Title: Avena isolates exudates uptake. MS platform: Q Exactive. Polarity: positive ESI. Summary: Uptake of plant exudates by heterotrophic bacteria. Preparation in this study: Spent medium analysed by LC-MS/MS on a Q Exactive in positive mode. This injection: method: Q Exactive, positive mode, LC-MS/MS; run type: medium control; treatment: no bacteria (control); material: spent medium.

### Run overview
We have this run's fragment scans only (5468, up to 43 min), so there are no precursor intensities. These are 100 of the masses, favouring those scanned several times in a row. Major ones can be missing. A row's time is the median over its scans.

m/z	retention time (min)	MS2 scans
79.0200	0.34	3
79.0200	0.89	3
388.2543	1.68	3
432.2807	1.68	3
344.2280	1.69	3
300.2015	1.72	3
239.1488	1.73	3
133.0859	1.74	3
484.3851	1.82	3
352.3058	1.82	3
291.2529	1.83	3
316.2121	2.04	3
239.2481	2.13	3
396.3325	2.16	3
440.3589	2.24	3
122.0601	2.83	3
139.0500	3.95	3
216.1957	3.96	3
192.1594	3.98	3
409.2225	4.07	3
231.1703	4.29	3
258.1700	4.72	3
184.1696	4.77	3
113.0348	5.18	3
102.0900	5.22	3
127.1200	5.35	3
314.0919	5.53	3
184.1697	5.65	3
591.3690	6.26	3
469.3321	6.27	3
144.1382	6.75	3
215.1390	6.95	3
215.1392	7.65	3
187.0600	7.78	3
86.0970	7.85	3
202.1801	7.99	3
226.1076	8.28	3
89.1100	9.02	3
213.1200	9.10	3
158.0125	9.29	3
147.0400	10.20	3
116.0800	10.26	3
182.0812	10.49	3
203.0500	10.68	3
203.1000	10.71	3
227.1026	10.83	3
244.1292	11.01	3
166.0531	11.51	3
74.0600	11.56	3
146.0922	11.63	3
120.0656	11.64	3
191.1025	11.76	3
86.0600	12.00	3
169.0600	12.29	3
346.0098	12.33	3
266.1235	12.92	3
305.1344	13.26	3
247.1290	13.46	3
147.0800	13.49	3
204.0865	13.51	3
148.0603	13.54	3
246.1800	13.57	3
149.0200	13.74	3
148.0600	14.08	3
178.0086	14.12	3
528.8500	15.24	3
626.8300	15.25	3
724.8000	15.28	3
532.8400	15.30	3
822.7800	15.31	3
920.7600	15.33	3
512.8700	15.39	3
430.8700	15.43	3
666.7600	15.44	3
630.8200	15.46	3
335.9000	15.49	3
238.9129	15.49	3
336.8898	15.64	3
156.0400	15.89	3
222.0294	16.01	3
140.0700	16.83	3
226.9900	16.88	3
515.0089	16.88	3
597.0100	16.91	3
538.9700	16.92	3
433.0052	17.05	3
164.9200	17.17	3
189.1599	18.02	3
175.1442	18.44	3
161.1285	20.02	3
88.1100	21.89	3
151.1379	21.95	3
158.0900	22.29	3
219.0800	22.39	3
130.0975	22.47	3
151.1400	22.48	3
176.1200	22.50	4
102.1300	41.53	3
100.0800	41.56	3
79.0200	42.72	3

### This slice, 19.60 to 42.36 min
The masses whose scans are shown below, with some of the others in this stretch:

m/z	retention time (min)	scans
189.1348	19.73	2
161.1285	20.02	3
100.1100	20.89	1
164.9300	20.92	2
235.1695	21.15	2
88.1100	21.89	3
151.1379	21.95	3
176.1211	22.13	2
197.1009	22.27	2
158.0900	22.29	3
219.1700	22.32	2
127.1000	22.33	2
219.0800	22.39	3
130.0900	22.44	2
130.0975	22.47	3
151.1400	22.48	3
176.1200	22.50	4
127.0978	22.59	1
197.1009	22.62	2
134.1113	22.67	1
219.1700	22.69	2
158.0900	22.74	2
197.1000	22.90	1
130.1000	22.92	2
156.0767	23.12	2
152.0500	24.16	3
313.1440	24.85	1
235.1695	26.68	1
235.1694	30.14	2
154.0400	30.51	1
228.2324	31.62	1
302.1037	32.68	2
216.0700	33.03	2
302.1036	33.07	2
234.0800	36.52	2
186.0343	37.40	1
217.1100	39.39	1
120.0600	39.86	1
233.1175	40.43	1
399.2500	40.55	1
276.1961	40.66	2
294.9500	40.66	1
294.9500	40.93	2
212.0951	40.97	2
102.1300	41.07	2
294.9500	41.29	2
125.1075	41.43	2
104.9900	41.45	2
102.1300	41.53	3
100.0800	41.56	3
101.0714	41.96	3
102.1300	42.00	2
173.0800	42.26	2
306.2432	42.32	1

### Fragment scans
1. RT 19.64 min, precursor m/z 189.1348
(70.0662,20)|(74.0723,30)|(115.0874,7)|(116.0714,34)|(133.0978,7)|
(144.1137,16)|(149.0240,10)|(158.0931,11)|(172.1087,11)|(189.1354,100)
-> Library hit: Targinine; C7H16N4O2; [M+H]+; CNC(=N)NCCCC(N)C(=O)O.
Annotated peaks:
- 70.0662 C4H8N+ loss of C3H9N3O2
- 115.0874 C5H11N2O+ loss of C2H6N2O
- 116.0714 C5H10NO2+ (piece *CCCC(N)C(=O)O)
- 133.0978 C5H13N2O2+ (piece *NCCCC(N)C(=O)O)
- 144.1137 C6H14N3O+ loss of CH3NO
- 158.0931 C6H12N3O2+ loss of CH5N
- 172.1087 C7H14N3O2+ loss of NH3
- 189.1354 precursor

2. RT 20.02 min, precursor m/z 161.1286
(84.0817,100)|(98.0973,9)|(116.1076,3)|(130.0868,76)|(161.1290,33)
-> N-Methyllysine, C7H16N2O2, [M+H]+, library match (level 2). SMILES C(CCCNC)C(N)C(=O)O. (Organic acids and derivatives / Carboxylic acids and derivatives).
Annotated peaks:
- 84.0817 C5H10N+ loss of C2H7NO2
- 98.0973 C6H12N+ loss of CH5NO2
- 116.1076 C6H14NO+ loss of CH3NO
- 130.0868 C6H12NO2+ loss of CH5N
- 161.1290 precursor

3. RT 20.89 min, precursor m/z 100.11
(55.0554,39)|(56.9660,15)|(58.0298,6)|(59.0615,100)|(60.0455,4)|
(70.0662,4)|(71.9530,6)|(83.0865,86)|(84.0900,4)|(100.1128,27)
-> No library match. No formula scored well.

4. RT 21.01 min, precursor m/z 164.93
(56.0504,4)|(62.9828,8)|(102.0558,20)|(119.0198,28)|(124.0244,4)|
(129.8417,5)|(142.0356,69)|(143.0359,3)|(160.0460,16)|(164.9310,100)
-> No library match. No formula scored well.

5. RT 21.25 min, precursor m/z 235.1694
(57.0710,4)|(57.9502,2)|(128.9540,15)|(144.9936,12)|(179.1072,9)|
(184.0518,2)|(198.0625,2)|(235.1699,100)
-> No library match. No formula scored well. Small ions: 57.0710 C4H9+.

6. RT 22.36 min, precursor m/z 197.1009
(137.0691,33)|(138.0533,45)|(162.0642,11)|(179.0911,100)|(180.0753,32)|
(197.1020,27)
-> Level 2: Arginine | C6H14N4O2 | [M+Na]+ | OC(=O)C(N)CCCNC(=N)N. Belongs to Organic acids and derivatives > Carboxylic acids and derivatives.
Annotated peaks:
- 137.0691 C5H10N2NaO+ loss of CH4N2O
- 138.0533 C5H9NNaO2+ loss of CH5N3
- 179.0911 C6H12N4NaO+ loss of H2O
- 180.0753 C6H11N3NaO2+ loss of NH3
- 197.1020 precursor

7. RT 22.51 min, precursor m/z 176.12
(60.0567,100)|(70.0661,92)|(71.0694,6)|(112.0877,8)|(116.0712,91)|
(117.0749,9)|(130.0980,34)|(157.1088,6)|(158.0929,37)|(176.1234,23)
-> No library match. No formula scored well. Small ions: 70.0661 C4H8N+. Possible markers: 70.0661 (proline immonium).

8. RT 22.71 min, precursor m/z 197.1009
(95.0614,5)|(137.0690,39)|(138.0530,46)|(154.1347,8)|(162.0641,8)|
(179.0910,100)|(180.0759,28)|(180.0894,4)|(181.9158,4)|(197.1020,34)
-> [M+Na]+ of Arginine (C6H14N4O2); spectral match. N=C(N)NCCCC(N)C(=O)O. Class: Organic acids and derivatives > Carboxylic acids and derivatives.
Annotated peaks:
- 137.0690 C5H10N2NaO+ loss of CH4N2O
- 138.0530 C5H9NNaO2+ loss of CH5N3
- 179.0910 C6H12N4NaO+ loss of H2O
- 180.0759 C6H11N3NaO2+ loss of NH3
- 197.1020 precursor

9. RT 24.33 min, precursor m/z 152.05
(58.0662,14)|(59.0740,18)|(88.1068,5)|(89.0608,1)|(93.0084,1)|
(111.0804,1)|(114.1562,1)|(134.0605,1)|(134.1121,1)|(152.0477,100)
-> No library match. No formula scored well. Small ions: 89.0608 C4H9O2+, 58.0662 C3H8N+.

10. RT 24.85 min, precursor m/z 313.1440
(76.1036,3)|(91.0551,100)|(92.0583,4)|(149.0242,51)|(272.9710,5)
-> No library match. No formula scored well. Small ions: 91.0551 C7H7+. Possible markers: 91.0551 (benzyl or tropylium).

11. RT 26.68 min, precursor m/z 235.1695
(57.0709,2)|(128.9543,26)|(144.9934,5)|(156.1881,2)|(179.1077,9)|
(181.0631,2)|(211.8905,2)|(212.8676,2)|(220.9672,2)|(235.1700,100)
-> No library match. No formula scored well. Small ions: 57.0709 C4H9+.

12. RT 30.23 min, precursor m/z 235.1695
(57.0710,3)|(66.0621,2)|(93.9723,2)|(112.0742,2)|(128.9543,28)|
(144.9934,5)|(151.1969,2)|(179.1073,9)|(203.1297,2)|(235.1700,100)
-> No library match. No formula scored well. Small ions: 57.0710 C4H9+.

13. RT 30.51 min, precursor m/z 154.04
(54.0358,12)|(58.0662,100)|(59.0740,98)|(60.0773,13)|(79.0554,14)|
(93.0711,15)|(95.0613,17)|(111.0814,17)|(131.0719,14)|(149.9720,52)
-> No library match. No formula scored well.

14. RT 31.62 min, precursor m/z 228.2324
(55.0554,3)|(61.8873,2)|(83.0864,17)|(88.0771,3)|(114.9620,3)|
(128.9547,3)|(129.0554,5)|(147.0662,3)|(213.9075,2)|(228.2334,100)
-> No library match. No formula scored well. Small ions: 83.0864 C6H11+, 55.0554 C4H7+.

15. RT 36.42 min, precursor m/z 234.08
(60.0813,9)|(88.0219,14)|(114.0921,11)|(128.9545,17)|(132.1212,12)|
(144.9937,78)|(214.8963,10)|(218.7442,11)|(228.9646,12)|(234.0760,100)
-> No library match. No formula scored well. Small ions: 114.0921 C6H12NO+, 60.0813 C3H10N+.

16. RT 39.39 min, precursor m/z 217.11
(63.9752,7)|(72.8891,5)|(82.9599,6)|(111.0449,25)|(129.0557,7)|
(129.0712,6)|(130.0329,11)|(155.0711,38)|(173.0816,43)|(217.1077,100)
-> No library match. No formula scored well. Small ions: 129.0557 C6H9O3+.

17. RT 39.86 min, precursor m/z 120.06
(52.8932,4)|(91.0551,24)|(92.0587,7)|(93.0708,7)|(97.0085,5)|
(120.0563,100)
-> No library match. No formula scored well.

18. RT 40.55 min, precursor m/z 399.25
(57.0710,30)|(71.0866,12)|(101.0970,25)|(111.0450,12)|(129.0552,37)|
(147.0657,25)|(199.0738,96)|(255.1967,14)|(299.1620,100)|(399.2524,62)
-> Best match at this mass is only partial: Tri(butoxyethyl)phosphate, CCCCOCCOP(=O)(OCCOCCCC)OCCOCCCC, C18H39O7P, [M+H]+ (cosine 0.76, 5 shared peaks). No formula scored well. Small ions: 111.0450 C6H7O2+, 101.0970 C6H13O+, 71.0866 C5H11+, 57.0710 C4H9+.

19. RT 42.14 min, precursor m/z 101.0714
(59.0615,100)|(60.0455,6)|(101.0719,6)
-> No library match. No formula scored well. Small ions: 60.0455 C2H6NO+, 59.0615 C2H7N2+.

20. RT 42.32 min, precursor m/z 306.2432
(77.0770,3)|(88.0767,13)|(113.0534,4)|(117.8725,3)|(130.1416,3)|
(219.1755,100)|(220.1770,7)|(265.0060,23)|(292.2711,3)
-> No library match. No formula scored well. Small ions: 88.0767 C4H10NO+.

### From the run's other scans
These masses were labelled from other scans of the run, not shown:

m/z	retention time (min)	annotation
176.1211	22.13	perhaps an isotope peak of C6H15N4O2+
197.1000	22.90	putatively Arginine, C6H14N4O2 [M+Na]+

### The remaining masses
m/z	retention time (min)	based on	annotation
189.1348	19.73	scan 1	putatively Targinine, C7H16N4O2 [M+H]+
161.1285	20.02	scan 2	putatively N-Methyllysine, C7H16N2O2 [M+H]+
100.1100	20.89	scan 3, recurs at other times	not assigned (perhaps background, or a peak's tail)
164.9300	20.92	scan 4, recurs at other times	not assigned (perhaps background, or a peak's tail)
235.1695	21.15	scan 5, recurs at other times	not assigned (perhaps background, or a peak's tail)
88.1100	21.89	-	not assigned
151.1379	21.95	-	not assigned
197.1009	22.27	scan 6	putatively Arginine, C6H14N4O2 [M+Na]+
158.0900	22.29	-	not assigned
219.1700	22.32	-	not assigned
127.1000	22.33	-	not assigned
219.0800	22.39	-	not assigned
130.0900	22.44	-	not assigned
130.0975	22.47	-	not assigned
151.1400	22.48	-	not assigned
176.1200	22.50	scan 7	not assigned
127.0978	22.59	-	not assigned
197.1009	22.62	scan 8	putatively Arginine, C6H14N4O2 [M+Na]+
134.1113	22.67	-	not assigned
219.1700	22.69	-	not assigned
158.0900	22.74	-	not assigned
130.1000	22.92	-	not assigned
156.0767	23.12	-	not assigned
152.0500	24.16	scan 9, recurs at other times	not assigned (perhaps background, or a peak's tail)
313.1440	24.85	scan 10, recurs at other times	not assigned (perhaps background, or a peak's tail)
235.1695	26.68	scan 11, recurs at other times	not assigned (perhaps background, or a peak's tail)
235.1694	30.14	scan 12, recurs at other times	not assigned (perhaps background, or a peak's tail)
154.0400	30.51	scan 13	not assigned
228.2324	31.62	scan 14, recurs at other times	not assigned (perhaps background, or a peak's tail)
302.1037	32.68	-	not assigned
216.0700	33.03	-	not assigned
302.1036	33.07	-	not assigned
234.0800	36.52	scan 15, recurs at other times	not assigned (perhaps background, or a peak's tail)
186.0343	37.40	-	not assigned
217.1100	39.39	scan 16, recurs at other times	not assigned (perhaps background, or a peak's tail)
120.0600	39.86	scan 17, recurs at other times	not assigned (perhaps background, or a peak's tail)
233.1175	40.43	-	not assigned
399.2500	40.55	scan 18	not assigned
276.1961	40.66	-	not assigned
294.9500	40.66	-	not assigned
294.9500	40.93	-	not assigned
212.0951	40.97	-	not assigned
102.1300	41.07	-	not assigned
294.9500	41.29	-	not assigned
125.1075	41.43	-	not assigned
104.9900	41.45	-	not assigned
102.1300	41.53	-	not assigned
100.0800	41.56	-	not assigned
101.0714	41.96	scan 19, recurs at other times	not assigned (perhaps background, or a peak's tail)
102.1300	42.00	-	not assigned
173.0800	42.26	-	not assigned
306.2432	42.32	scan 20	not assigned